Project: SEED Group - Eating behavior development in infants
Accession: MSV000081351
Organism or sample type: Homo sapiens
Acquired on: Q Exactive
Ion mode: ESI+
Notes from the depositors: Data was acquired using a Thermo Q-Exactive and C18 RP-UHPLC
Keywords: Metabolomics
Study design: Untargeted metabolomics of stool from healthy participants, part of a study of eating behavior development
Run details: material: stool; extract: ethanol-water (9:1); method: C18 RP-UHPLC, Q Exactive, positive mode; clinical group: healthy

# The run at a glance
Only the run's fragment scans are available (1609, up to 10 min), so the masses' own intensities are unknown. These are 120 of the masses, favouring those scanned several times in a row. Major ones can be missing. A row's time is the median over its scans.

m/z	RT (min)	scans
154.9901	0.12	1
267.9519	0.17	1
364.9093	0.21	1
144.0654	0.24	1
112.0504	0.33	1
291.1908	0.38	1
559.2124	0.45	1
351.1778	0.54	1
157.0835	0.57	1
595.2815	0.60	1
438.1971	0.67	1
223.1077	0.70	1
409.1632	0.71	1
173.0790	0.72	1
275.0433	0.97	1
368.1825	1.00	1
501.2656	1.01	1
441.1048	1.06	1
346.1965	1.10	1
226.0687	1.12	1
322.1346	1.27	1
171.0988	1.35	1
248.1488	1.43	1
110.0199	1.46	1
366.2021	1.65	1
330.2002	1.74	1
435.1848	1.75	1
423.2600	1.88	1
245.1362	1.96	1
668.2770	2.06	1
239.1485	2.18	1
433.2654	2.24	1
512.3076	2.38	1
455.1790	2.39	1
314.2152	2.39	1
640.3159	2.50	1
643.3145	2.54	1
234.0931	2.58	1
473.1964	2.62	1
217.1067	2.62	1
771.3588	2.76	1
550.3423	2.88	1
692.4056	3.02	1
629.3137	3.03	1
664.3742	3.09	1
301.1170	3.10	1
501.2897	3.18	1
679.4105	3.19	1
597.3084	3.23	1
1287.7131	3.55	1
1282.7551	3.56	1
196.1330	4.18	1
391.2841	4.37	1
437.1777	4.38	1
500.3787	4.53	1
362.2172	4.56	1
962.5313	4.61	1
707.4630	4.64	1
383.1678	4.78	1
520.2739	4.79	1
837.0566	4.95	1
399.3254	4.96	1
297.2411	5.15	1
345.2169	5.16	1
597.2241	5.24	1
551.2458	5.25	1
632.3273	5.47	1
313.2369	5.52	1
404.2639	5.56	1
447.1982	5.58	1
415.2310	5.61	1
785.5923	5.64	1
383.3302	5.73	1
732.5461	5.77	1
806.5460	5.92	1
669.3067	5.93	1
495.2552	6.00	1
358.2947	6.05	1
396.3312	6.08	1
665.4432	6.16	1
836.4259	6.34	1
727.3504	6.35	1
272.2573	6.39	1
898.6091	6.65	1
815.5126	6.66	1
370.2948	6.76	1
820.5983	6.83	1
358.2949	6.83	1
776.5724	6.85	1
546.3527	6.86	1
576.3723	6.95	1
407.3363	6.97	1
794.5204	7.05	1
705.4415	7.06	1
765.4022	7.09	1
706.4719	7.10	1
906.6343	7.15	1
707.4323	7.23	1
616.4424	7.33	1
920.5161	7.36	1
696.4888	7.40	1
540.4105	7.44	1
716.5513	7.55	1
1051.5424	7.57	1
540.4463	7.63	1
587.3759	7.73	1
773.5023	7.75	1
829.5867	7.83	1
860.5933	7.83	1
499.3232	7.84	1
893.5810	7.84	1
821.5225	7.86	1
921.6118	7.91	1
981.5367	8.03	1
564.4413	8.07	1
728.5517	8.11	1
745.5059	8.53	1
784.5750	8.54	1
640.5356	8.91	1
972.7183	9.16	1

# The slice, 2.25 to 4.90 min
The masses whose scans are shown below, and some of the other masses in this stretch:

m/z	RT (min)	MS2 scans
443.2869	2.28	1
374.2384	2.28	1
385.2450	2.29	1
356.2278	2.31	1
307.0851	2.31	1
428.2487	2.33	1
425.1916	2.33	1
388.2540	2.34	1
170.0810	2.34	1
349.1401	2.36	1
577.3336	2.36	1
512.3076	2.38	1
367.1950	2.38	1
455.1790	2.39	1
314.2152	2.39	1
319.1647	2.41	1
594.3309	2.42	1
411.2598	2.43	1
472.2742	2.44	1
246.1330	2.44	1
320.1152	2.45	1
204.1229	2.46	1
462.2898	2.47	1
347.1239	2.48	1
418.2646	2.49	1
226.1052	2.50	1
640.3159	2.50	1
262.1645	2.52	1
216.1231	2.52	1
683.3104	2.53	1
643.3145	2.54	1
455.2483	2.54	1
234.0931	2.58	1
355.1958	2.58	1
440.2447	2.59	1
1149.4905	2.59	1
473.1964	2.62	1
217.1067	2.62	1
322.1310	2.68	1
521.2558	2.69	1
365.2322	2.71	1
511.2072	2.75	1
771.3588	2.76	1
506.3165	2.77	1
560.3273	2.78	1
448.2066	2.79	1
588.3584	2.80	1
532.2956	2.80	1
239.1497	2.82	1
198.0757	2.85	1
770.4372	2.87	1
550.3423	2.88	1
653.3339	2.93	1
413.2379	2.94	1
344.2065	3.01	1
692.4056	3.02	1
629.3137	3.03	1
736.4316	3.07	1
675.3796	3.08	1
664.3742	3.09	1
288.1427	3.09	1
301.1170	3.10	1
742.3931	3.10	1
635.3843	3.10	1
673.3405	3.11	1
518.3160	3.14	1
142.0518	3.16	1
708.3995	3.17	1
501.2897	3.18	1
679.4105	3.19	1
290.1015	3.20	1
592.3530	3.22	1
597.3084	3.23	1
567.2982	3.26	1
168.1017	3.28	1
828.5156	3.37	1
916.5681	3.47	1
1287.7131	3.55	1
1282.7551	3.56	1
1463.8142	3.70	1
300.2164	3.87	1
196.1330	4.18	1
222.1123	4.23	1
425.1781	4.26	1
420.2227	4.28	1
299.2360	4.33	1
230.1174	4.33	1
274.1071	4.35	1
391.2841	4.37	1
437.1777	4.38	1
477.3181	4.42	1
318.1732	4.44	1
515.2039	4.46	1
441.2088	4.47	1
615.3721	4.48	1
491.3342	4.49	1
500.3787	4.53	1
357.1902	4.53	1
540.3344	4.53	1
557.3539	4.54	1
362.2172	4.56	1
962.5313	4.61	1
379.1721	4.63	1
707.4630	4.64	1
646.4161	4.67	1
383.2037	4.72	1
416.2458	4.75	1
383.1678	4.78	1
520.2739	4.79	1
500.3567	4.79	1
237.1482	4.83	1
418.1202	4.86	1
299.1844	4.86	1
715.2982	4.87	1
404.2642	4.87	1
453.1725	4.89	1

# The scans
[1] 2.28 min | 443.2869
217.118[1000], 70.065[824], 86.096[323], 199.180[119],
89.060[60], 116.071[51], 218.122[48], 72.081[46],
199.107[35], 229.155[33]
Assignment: Likely formula C21H38N4O6 ([M+H]+, ion C21H39N4O6+). Likely class: Polypeptides.
Candidates for C21H38N4O6 [M+H]+, with the chance of each: 0.05 CCC(C)C(N)C(=O)NC(C(=O)N1CCCC1C(=O)NC(C(=O)O)C(C)O)C(C)CC (in silico) | 0.04 CCC(C)C(NC(=O)C(N)CC(C)C)C(=O)N1CCCC1C(=O)NC(C(=O)O)C(C)O (in silico) | 0.03 CCC(C)C(N)C(=O)NC(CC(C)C)C(=O)N1CCCC1C(=O)NC(C(=O)O)C(C)O (in silico) | 0.88 none of these
Fragment ions: 70.065: C4H8N+ | 72.081: C4H10N+ | 86.096: C5H12N+ | 116.071: C5H10NO2+ | 199.180: C11H23N2O+ | 217.118: C9H17N2O4+

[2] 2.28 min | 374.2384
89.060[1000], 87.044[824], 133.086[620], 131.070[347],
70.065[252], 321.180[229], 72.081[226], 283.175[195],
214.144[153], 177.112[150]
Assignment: The ion is C15H36NO9+.
Fragment ions: 87.044: C4H7O2+ | 89.060: C4H9O2+ | 131.070: C6H11O3+ | 177.112: C8H17O4+ | 283.175: C12H27O7+ (C3H9NO2 lost)

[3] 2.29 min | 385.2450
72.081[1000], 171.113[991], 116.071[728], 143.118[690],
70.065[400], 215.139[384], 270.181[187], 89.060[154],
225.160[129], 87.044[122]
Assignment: Likely formula C18H32N4O5 ([M+H]+, ion C18H33N4O5+).
Fragment ions: 70.065: C4H8N+ | 72.081: C4H10N+ | 87.044: C4H7O2+ | 116.071: C5H10NO2+ | 143.118: C7H15N2O+ | 171.113: C8H15N2O2+ | 215.139: C10H19N2O3+ | 225.160: C12H21N2O2+ | 270.181: C13H24N3O3+

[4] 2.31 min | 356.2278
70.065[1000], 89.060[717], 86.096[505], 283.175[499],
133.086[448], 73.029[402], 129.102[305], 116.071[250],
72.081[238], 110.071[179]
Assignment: The ion is C15H34NO8+. This ion alone may not settle the call.
Fragment ions: 70.065: C4H8N+ | 72.081: C4H10N+ | 73.029: C3H5O2+ | 86.096: C5H12N+ | 89.060: C4H9O2+ | 116.071: C5H10NO2+ | 283.175: C12H27O7+ (C3H7NO lost)

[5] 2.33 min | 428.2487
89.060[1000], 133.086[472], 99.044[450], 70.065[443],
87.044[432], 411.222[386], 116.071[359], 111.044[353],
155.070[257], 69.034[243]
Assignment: The ion is C18H38NO10+.
Fragment ions: 69.034: C4H5O+ | 87.044: C4H7O2+ | 89.060: C4H9O2+ | 99.044: C5H7O2+ | 111.044: C6H7O2+ | 155.070: C8H11O3+ | 411.222: C18H35O10+ (NH3 lost)

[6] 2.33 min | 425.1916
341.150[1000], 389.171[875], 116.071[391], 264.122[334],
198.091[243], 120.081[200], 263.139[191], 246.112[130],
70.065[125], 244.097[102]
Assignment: Likely formula C20H28N2O8 ([M+H]+, ion C20H29N2O8+).
Candidates for C20H28N2O8 [M+H]+, with the chance of each: 0.13 O=C(CNC(Cc1ccccc1)C(=O)N1CCCC1C(=O)O)C(O)C(O)C(O)CO (in silico) | 0.04 O=C(O)C1CCCN1C(=O)C(Cc1ccccc1)NCC1(O)OC(CO)C(O)C1O (in silico) | 0.83 none of these
Fragment ions: 70.065: C4H8N+ | 116.071: C5H10NO2+ | 120.081: C8H10N+ | 198.091: C13H12NO+ | 244.097: C14H14NO3+ | 246.112: C14H16NO3+ | 263.139: C14H19N2O3+ | 264.122: C14H18NO4+ | 341.150: C19H21N2O4+ | 389.171: C20H25N2O6+ (2 H2O lost)

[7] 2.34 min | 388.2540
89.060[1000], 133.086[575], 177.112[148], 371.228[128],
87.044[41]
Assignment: Best structure, with high confidence: Octaethylene glycol, OCCOCCOCCOCCOCCOCCOCCOCCO (C16H34O9, [M+NH4]+).
Candidates for C16H34O9 [M+NH4]+, with the chance of each: 0.90 Octaethylene glycol, OCCOCCOCCOCCOCCOCCOCCOCCO | 0.10 none of these
Fragment ions: 87.044: C4H7O2+ | 89.060: C4H9O2+ (piece *CCOCCO) | 177.112: C8H17O4+ (piece *CCOCCOCCOCCO) | 371.228: C16H35O9+ (NH3 lost)

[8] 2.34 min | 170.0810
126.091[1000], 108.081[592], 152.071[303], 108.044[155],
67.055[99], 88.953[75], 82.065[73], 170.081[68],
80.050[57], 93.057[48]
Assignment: Likely formula C8H11NO3 ([M+H]+, ion C8H12NO3+).
Fragment ions: 67.055: C5H7+ | 80.050: C5H6N+ (C3H6O3 lost) | 82.065: C5H8N+ (C3H4O3 lost) | 108.044: C6H6NO+ (C2H6O2 lost) | 108.081: C7H10N+ (CH2O3 lost) | 126.091: C7H12NO+ (CO2 lost) | 152.071: C8H10NO2+ (H2O lost) | 170.081: C8H12NO3+ precursor

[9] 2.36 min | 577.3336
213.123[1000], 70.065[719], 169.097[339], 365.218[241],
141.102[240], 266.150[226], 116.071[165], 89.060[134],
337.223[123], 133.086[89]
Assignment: Likely formula C28H44N6O7 ([M+H]+, ion C28H45N6O7+). Likely class: Polypeptides.
Candidates for C28H44N6O7 [M+H]+, with the chance of each: 0.19 CC(N)C(=O)N1CCCC1C(=O)N1CCCC1C(=O)NC(C(=O)N1CCCC1C(=O)N1CCCC1C(=O)O)C(C)C (in silico) | 0.81 none of these
Fragment ions: 70.065: C4H8N+ | 116.071: C5H10NO2+ | 141.102: C7H13N2O+ | 169.097: C8H13N2O2+ | 213.123: C10H17N2O3+ | 266.150: C13H20N3O3+ | 365.218: C18H29N4O4+

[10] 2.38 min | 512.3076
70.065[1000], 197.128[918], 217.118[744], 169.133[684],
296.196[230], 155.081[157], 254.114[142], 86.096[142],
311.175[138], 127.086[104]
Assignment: Likely formula C24H41N5O7 ([M+H]+, ion C24H42N5O7+).
Fragment ions: 70.065: C4H8N+ | 86.096: C5H12N+ | 127.086: C6H11N2O+ | 155.081: C7H11N2O2+ | 169.133: C9H17N2O+ | 197.128: C10H17N2O2+ | 217.118: C9H17N2O4+ | 254.114: C11H16N3O4+ | 296.196: C15H26N3O3+

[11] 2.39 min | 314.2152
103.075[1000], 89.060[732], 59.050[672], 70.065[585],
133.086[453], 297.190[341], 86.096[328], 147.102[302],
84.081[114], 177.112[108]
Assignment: The ion is C13H32NO7+.
Fragment ions: 59.050: C3H7O+ | 89.060: C4H9O2+ | 103.075: C5H11O2+ | 147.102: C7H15O3+ | 297.190: C13H29O7+ (NH3 lost)

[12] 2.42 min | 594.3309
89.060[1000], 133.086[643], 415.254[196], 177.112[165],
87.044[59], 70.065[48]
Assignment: Likely formula C24H48O15 ([M+NH4]+, ion C24H52NO15+).
Candidates for C24H48O15 [M+NH4]+, with the chance of each: 0.21 OCCOCCOCCOCCOCCOCCOCCOCCOCCOC1OC(CO)C(O)C(O)C1O (in silico) | 0.79 none of these
Fragment ions: 87.044: C4H7O2+ | 89.060: C4H9O2+ | 177.112: C8H17O4+ | 415.254: C18H39O10+

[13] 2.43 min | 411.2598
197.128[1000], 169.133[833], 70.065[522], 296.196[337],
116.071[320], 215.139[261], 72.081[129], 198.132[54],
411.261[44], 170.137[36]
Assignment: Likely formula C20H34N4O5 ([M+H]+, ion C20H35N4O5+).
Candidates for C20H34N4O5 [M+H]+, with the chance of each: 0.21 CC(C)C(N)C(=O)N1CCCC1C(=O)NC(C(=O)N1CCCC1C(=O)O)C(C)C (in silico) | 0.04 Pro-Val-Val-Pro, CC(C)C(NC(=O)C1CCCN1)C(=O)NC(C(=O)N1CCCC1C(=O)O)C(C)C | 0.75 none of these
Fragment ions: 70.065: C4H8N+ | 72.081: C4H10N+ | 116.071: C5H10NO2+ | 169.133: C9H17N2O+ | 197.128: C10H17N2O2+ | 215.139: C10H19N2O3+ | 296.196: C15H26N3O3+ | 411.261: C20H35N4O5+ precursor

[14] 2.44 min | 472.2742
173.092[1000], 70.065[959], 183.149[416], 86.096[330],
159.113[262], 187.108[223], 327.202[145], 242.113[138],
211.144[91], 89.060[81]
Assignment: Likely formula C21H37N5O7 ([M+H]+, ion C21H38N5O7+).
Fragment ions: 70.065: C4H8N+ | 86.096: C5H12N+ | 89.060: C4H9O2+ | 159.113: C7H15N2O2+ | 173.092: C7H13N2O3+ | 183.149: C10H19N2O+ | 187.108: C8H15N2O3+ | 211.144: C11H19N2O2+ | 242.113: C10H16N3O4+ | 327.202: C15H27N4O4+

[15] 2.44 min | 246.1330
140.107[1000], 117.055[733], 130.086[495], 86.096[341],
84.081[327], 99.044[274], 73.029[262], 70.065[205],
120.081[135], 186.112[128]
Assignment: Likely formula C11H19NO5 ([M+H]+, ion C11H20NO5+).
Fragment ions: 70.065: C4H8N+ | 73.029: C3H5O2+ | 84.081: C5H10N+ | 86.096: C5H12N+ | 99.044: C5H7O2+ | 117.055: C5H9O3+ | 120.081: C8H10N+ | 130.086: C6H12NO2+ | 140.107: C8H14NO+ | 186.112: C9H16NO3+ (C2H4O2 lost)

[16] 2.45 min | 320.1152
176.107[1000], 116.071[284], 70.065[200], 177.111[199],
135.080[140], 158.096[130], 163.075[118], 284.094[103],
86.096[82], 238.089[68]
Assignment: Precursor loses 2 H2O to 284.094. Small ions: 158.096 C11H12N+, 135.080 C9H11O+, 116.071 C5H10NO2+, 86.096 C5H12N+, 70.065 C4H8N+. Formula candidates: C13H22NO6S+, score 0.49; C15H19N3O3P+, score 0.17. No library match.

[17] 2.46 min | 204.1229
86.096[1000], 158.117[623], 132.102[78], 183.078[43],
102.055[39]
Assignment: The ion is C9H18NO4+.
Fragment ions: 86.096: C5H12N+ | 132.102: C6H14NO2+ (C3H4O2 lost) | 158.117: C8H16NO2+ (CH2O2 lost)

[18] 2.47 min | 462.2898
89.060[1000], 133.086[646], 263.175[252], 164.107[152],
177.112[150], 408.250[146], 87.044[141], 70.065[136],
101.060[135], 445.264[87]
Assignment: Likely formula C19H40O11 ([M+NH4]+, ion C19H44NO11+).
Fragment ions: 87.044: C4H7O2+ | 89.060: C4H9O2+ | 101.060: C5H9O2+ | 164.107: C10H14NO+ | 177.112: C8H17O4+ | 445.264: C19H41O11+ (NH3 lost)

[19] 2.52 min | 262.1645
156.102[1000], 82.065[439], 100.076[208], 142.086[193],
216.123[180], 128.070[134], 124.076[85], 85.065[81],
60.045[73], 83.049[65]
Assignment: The ion is C12H24NO5+. Likely class: Carboxylic acids and derivatives.
Fragment ions: 60.045: C2H6NO+ | 82.065: C5H8N+ | 83.049: C5H7O+ | 85.065: C5H9O+ | 100.076: C5H10NO+ | 124.076: C7H10NO+ | 128.070: C6H10NO2+ | 142.086: C7H12NO2+ | 156.102: C8H14NO2+ | 216.123: C10H18NO4+ (C2H6O lost)

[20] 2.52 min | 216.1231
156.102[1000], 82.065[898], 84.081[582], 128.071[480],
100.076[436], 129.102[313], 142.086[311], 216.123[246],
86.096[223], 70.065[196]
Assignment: The ion is C10H18NO4+.
Fragment ions: 70.065: C4H8N+ | 82.065: C5H8N+ | 84.081: C5H10N+ | 86.096: C5H12N+ | 100.076: C5H10NO+ | 128.071: C6H10NO2+ (C4H8O2 lost) | 142.086: C7H12NO2+ (C3H6O2 lost) | 156.102: C8H14NO2+ (C2H4O2 lost) | 216.123: C10H18NO4+ precursor

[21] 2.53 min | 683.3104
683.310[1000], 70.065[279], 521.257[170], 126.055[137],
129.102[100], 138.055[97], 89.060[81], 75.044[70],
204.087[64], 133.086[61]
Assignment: Precursor loses C6H10O5 to 521.257. Small ions: 138.055 C7H8NO2+, 126.055 C6H8NO2+, 89.060 C4H9O2+, 75.044 C3H7O2+, 70.065 C4H8N+. No confident formula. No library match.

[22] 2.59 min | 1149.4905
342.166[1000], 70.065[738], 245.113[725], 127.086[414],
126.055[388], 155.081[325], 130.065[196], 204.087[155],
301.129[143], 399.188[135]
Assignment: Small ions: 155.081 C7H11N2O2+, 130.065 C9H8N+, 127.086 C6H11N2O+, 126.055 C6H8NO2+, 70.065 C4H8N+. No confident formula. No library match.

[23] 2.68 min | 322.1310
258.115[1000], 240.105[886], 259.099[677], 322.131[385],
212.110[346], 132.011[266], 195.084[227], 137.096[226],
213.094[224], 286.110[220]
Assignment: Likely formula C13H23NO6S ([M+H]+, ion C13H24NO6S+).
Fragment ions: 132.011: C4H6NO2S+ | 137.096: C9H13O+ | 195.084: C11H15OS+ | 212.110: C11H18NOS+ | 213.094: C11H17O2S+ | 240.105: C12H18NO2S+ | 258.115: C12H20NO3S+ (CH2O2 + H2O lost) | 259.099: C12H19O4S+ (CH5NO2 lost) | 286.110: C13H20NO4S+ (2 H2O lost) | 322.131: C13H24NO6S+ precursor

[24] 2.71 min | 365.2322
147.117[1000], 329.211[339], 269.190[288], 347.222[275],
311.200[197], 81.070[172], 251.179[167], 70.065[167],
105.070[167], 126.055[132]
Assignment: Precursor ion composition C21H33O5+; no structure assigned.
Fragment ions: 81.070: C6H9+ | 105.070: C8H9+ | 147.117: C11H15+ | 251.179: C19H23+ | 269.190: C19H25O+ | 311.200: C21H27O2+ (3 H2O lost) | 329.211: C21H29O3+ (2 H2O lost) | 347.222: C21H31O4+ (H2O lost)

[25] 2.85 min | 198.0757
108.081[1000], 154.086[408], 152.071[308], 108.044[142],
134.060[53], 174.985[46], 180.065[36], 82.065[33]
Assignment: Likely formula C9H11NO4 ([M+H]+, ion C9H12NO4+).
Candidates for C9H11NO4 [M+H]+, with the chance of each: 0.27 1-(1-carboxyethyl)-5-methylpyrrole-2-carboxylic acid, Cc1ccc(C(=O)O)n1C(C)C(=O)O | 0.05 1-(1-carboxyethyl)-2-methylpyrrole-3-carboxylic acid, Cc1c(C(=O)O)ccn1C(C)C(=O)O | 0.04 2-(1-carboxyethyl)-1-methylpyrrole-3-carboxylic acid, CC(C(=O)O)c1c(C(=O)O)ccn1C | 0.64 none of these
Fragment ions: 108.044: C6H6NO+ (C3H6O3 lost) | 108.081: C7H10N+ (C2H2O4 lost) | 134.060: C8H8NO+ (CH2O2 + H2O lost) | 152.071: C8H10NO2+ (CH2O2 lost) | 154.086: C8H12NO2+ (CO2 lost)

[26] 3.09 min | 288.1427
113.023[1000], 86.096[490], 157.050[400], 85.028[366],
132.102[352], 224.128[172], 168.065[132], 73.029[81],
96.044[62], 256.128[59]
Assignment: Likely formula C13H21NO6 ([M+H]+, ion C13H22NO6+).
Fragment ions: 73.029: C3H5O2+ | 85.028: C4H5O2+ | 86.096: C5H12N+ | 96.044: C5H6NO+ | 113.023: C5H5O3+ | 132.102: C6H14NO2+ | 157.050: C7H9O4+ | 168.065: C8H10NO3+ | 224.128: C12H18NO3+ (CH2O2 + H2O lost)

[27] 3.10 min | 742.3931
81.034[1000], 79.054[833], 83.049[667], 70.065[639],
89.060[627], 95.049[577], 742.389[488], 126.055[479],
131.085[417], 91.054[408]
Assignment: Small ions: 131.085 C10H11+, 126.055 C6H8NO2+, 95.049 C6H7O+, 91.054 C7H7+, 89.060 C4H9O2+, 83.049 C5H7O+, 81.034 C5H5O+, 79.054 C6H7+, 70.065 C4H8N+. Formula candidates: C44H56NO9+, score 0.29. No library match.

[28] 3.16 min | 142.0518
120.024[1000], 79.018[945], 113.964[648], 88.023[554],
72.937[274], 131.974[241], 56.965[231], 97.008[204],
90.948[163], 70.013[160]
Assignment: Small ions: 79.018 C5H3O+. No confident formula. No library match.

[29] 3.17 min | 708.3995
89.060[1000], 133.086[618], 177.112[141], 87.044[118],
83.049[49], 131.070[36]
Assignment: Small ions: 89.060 C4H9O2+, 87.044 C4H7O2+. Formula candidates: C30H62NO17+, score 0.20. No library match.

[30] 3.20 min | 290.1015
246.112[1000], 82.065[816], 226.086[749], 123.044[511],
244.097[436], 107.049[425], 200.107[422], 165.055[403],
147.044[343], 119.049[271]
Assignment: Likely formula C15H15NO5 ([M+H]+, ion C15H16NO5+).
Fragment ions: 82.065: C5H8N+ | 107.049: C7H7O+ | 119.049: C8H7O+ | 123.044: C7H7O2+ | 147.044: C9H7O2+ | 165.055: C9H9O3+ | 200.107: C13H14NO+ (C2H2O4 lost) | 226.086: C14H12NO2+ (CH2O2 + H2O lost) | 244.097: C14H14NO3+ (CH2O2 lost) | 246.112: C14H16NO3+ (CO2 lost)

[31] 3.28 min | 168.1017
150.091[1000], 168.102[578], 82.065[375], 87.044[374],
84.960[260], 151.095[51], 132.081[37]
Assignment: Likely formula C9H13NO2 ([M+H]+, ion C9H14NO2+).
Fragment ions: 82.065: C5H8N+ (C4H6O2 lost) | 87.044: C4H7O2+ (C5H7N lost) | 150.091: C9H12NO+ (H2O lost) | 168.102: C9H14NO2+ precursor

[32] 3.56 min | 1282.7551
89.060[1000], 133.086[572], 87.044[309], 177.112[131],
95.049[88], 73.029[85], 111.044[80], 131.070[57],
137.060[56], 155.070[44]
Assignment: Likely formula C28H56O15 ([2M+NH4]+, ion C56H116NO30+). This ion alone may not settle the call.
Fragment ions: 73.029: C3H5O2+ | 87.044: C4H7O2+ | 89.060: C4H9O2+ | 95.049: C6H7O+ | 111.044: C6H7O2+ | 131.070: C6H11O3+ | 137.060: C8H9O2+ | 155.070: C8H11O3+ | 177.112: C8H17O4+

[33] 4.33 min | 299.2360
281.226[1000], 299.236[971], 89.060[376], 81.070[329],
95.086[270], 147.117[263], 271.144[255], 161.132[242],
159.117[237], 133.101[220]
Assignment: The ion is C21H31O+.
Fragment ions: 81.070: C6H9+ | 95.086: C7H11+ | 147.117: C11H15+ | 159.117: C12H15+ | 161.132: C12H17+ | 281.226: C21H29+ (H2O lost) | 299.236: C21H31O+ precursor

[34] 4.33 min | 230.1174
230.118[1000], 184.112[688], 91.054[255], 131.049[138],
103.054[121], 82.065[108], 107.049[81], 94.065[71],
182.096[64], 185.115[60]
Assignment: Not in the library, but it fragments like 3-phenyl-2-pyrrolylpropanoic acid (O=C(O)C(Cc1ccccc1)n1cccc1) offset by +14.0157 = +CH2. (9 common, 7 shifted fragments) Likely C14H15NO2, observed as [M+H]+. Suggests one more CH2 (methylated form or homolog). The scaffold is a hypothesis.
Fragment ions: 82.065: C5H8N+ | 91.054: C7H7+ | 94.065: C6H8N+ | 103.054: C8H7+ | 107.049: C7H7O+ | 131.049: C9H7O+ (C5H9NO lost) | 182.096: C13H12N+ (CH4O2 lost) | 184.112: C13H14N+ (CH2O2 lost) | 230.118: C14H16NO2+ precursor

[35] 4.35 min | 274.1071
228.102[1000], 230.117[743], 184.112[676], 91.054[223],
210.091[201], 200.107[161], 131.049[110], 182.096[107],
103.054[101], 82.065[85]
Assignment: Likely formula C15H15NO4 ([M+H]+, ion C15H16NO4+).
Candidates for C15H15NO4 [M+H]+, with the chance of each: 0.09 Cc1ccc(C(=O)O)n1C(Cc1ccccc1)C(=O)O (in silico) | 0.03 3,4-dimethyl-4-phenyl-1H-pyridine-2,6-dicarboxylic acid, CC1=C(C(=O)O)NC(C(=O)O)=CC1(C)c1ccccc1 | 0.03 CC1=C(C(=O)O)C(c2ccccc2)C(C)C(C(=O)O)=N1 | 0.85 none of these
Fragment ions: 82.065: C5H8N+ | 91.054: C7H7+ | 103.054: C8H7+ | 131.049: C9H7O+ | 182.096: C13H12N+ (C2H4O4 lost) | 184.112: C13H14N+ (C2H2O4 lost) | 200.107: C13H14NO+ (C2H2O3 lost) | 210.091: C14H12NO+ (CH2O2 + H2O lost) | 228.102: C14H14NO2+ (CH2O2 lost) | 230.117: C14H16NO2+ (CO2 lost)

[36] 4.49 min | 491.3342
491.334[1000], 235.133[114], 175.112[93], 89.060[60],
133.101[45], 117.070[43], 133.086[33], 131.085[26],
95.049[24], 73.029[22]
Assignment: Likely formula C27H48O6 ([M+Na]+, ion C27H48NaO6+). This ion alone may not settle the call.
Fragment ions: 73.029: C3H5O2+ | 95.049: C6H7O+ | 117.070: C9H9+ | 131.085: C10H11+ | 175.112: C12H15O+ | 235.133: C14H19O3+ | 491.334: C27H48NaO6+ precursor

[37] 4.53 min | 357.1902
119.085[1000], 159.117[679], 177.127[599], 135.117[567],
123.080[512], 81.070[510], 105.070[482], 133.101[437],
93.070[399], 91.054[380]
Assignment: Precursor loses C6H12O6 to 177.127. Small ions: 159.117 C12H15+, 135.117 C10H15+, 123.080 C8H11O+, 119.085 C9H11+, 105.070 C8H9+, 93.070 C7H9+, 91.054 C7H7+, 81.070 C6H9+. No confident formula. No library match.

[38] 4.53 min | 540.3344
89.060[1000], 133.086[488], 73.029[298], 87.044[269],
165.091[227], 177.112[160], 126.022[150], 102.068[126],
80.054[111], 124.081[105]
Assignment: The ion is C29H50NO6S+. A better scan would help confirm this.
Fragment ions: 73.029: C3H5O2+ | 87.044: C4H7O2+ | 126.022: C2H8NO3S+ | 165.091: C10H13O2+

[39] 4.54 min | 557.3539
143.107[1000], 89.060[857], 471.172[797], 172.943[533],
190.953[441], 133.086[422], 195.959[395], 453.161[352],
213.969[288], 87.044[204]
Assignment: Best ion formula, uncertain: C26H53O12+. A better scan would help confirm this. Much of the strong signal is not assigned to this ion.

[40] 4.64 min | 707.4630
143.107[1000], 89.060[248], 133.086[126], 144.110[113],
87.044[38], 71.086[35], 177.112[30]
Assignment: Small ions: 143.107 C8H15O2+, 89.060 C4H9O2+. Formula candidates: C40H68O8P+, score 0.44. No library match.

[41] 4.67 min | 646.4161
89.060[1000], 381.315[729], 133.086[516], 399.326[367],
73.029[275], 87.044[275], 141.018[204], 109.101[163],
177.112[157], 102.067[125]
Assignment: Likely formula C33H56O11 ([M+NH4]+, ion C33H60NO11+).
Fragment ions: 73.029: C3H5O2+ | 87.044: C4H7O2+ | 89.060: C4H9O2+ | 109.101: C8H13+ | 141.018: C6H5O4+ | 177.112: C8H17O4+

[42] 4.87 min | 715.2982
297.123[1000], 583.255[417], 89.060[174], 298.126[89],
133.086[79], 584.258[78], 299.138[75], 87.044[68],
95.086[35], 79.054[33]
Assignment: Likely formula C38H42N4O10 ([M+H]+, ion C38H43N4O10+). Likely class: Tetrapyrroles and derivatives.
Fragment ions: 87.044: C4H7O2+ | 297.123: C17H17N2O3+ | 299.138: C17H19N2O3+ | 583.255: C33H35N4O6+

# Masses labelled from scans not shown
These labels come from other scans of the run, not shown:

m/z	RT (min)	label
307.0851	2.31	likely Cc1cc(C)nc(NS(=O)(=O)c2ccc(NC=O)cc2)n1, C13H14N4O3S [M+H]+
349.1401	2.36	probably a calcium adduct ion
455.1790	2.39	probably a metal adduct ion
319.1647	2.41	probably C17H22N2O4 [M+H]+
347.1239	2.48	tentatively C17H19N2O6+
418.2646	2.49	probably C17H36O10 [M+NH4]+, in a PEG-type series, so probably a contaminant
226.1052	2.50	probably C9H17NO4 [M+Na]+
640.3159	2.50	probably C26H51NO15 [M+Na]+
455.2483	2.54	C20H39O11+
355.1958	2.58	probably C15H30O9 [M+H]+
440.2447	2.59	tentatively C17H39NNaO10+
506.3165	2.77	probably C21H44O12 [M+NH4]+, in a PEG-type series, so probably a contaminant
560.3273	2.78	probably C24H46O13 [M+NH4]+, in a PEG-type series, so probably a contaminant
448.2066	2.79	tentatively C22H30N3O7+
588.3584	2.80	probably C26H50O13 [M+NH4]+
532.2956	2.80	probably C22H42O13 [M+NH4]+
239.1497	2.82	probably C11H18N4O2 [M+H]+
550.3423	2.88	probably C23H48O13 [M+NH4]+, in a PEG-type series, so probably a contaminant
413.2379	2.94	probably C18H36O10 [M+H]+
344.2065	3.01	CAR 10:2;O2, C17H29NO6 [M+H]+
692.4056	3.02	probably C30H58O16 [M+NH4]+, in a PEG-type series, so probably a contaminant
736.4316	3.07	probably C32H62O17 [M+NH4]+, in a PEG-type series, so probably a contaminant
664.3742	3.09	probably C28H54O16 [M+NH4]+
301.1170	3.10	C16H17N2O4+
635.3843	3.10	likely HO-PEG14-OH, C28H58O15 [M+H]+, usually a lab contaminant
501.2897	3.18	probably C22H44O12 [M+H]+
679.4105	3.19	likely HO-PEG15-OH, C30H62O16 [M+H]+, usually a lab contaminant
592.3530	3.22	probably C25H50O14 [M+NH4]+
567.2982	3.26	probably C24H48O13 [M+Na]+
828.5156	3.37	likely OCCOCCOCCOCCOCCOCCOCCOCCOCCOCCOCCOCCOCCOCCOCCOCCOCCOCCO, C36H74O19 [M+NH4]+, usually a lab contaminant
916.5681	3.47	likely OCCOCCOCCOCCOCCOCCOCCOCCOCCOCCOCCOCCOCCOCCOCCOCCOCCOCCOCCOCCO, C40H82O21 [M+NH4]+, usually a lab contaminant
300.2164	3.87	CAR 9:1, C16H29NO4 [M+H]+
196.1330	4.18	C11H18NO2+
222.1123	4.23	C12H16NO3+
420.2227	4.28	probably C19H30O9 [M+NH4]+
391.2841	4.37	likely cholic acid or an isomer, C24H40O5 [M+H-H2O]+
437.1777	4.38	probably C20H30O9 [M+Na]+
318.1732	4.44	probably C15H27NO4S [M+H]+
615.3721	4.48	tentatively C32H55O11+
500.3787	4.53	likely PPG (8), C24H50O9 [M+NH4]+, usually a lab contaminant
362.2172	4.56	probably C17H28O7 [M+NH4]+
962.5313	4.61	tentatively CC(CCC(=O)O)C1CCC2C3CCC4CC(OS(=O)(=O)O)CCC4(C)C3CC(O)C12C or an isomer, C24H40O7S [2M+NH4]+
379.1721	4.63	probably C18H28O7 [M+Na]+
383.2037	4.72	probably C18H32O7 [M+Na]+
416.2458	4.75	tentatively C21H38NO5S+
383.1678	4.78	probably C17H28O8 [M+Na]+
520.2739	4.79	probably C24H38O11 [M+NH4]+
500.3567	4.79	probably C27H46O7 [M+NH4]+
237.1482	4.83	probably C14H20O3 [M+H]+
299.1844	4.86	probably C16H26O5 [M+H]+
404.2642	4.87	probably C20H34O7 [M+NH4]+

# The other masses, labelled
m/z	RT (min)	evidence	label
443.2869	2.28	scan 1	probably C21H38N4O6 [M+H]+
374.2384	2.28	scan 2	C15H36NO9+, in a PEG-type series, so probably a contaminant
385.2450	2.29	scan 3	probably C18H32N4O5 [M+H]+
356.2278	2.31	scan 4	probably C15H34NO8+
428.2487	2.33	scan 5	C18H38NO10+, in a PEG-type series, so probably a contaminant
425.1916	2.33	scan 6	probably C20H28N2O8 [M+H]+
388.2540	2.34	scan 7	Octaethylene glycol, C16H34O9 [M+NH4]+, usually a lab contaminant
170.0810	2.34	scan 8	probably C8H11NO3 [M+H]+
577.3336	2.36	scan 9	probably C28H44N6O7 [M+H]+
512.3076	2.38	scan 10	probably C24H41N5O7 [M+H]+
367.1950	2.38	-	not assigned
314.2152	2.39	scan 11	C13H32NO7+
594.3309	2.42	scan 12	probably C24H48O15 [M+NH4]+, in a PEG-type series, so probably a contaminant
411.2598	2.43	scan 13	probably C20H34N4O5 [M+H]+
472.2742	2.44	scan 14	probably C21H37N5O7 [M+H]+
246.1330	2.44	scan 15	probably C11H19NO5 [M+H]+
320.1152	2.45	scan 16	not assigned
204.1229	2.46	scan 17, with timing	probably [M+H]+ of the molecule that gives 226.1052 (C9H17NO4)
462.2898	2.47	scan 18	probably C19H40O11 [M+NH4]+, in a PEG-type series, so probably a contaminant
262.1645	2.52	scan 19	C12H24NO5+
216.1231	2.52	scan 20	C10H18NO4+
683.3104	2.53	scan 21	not assigned
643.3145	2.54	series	probably a PEG-type polymer or detergent, one of a series 44.026 Da apart in neutral mass
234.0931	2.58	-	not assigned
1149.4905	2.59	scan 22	not assigned
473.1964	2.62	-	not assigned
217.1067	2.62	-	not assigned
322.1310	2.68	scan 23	probably C13H23NO6S [M+H]+
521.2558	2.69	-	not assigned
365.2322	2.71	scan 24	C21H33O5+
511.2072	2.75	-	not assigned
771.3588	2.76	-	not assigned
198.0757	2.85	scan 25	probably C9H11NO4 [M+H]+
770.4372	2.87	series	probably a PEG-type polymer or detergent, one of a series 44.026 Da apart in neutral mass
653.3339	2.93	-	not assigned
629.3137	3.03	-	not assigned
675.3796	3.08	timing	probably [M+H]+ of the molecule that gives 692.4056 (C30H58O16), in a PEG-type series, so probably a contaminant
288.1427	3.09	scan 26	probably C13H21NO6 [M+H]+
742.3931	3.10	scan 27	not assigned
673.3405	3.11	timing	probably [M+K]+ of the molecule that gives 635.3843 (likely HO-PEG14-OH), usually a lab contaminant
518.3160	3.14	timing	probably [M+NH4]+ of the molecule that gives 501.2897 (C22H44O12)
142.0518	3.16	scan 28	not assigned
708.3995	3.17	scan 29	not assigned
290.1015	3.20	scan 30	probably C15H15NO5 [M+H]+
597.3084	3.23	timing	probably [M+Na]+ of the molecule that gives 592.3530 (C25H50O14)
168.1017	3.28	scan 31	probably C9H13NO2 [M+H]+
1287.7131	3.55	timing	probably [2M+Na]+ of the molecule that gives 1282.7551 (C28H56O15)
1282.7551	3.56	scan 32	probably C28H56O15 [2M+NH4]+
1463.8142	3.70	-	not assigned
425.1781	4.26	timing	probably [M+Na]+ of the molecule that gives 420.2227 (C19H30O9)
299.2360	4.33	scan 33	C21H31O+
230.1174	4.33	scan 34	probably C14H15NO2 [M+H]+
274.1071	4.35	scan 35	probably C15H15NO4 [M+H]+
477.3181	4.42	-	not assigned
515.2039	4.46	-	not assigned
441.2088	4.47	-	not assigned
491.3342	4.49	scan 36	probably C27H48O6 [M+Na]+
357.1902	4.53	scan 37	not assigned
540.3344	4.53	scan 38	probably C29H50NO6S+
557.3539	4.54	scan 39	tentatively C26H53O12+ (the spectrum may be mixed)
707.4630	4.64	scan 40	not assigned
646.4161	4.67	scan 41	probably C33H56O11 [M+NH4]+
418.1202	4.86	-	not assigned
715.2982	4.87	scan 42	probably C38H42N4O10 [M+H]+
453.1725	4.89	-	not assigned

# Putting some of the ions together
- At 2.50 min, 2 masses probably come from one molecule, C9H17NO4: 226.1052 [M+Na]+ and 204.1229 [M+H]+.
- At 3.02 min, 2 masses probably come from one molecule, C30H58O16, in a PEG-type series, so probably a contaminant: 692.4056 [M+NH4]+ and 675.3796 [M+H]+.
- At 3.10 min, 2 masses probably come from one molecule, likely HO-PEG14-OH (C28H58O15), usually a lab contaminant: 635.3843 [M+H]+ and 673.3405 [M+K]+.
- At 3.18 min, 2 masses probably come from one molecule, C22H44O12: 501.2897 [M+H]+ and 518.3160 [M+NH4]+.
- At 3.22 min, 2 masses probably come from one molecule, C25H50O14: 592.3530 [M+NH4]+ and 597.3084 [M+Na]+.
- At 3.56 min, 2 masses probably come from one molecule, C28H56O15: 1282.7551 [2M+NH4]+ and 1287.7131 [2M+Na]+.
- At 4.28 min, 2 masses probably come from one molecule, C19H30O9: 420.2227 [M+NH4]+ and 425.1781 [M+Na]+.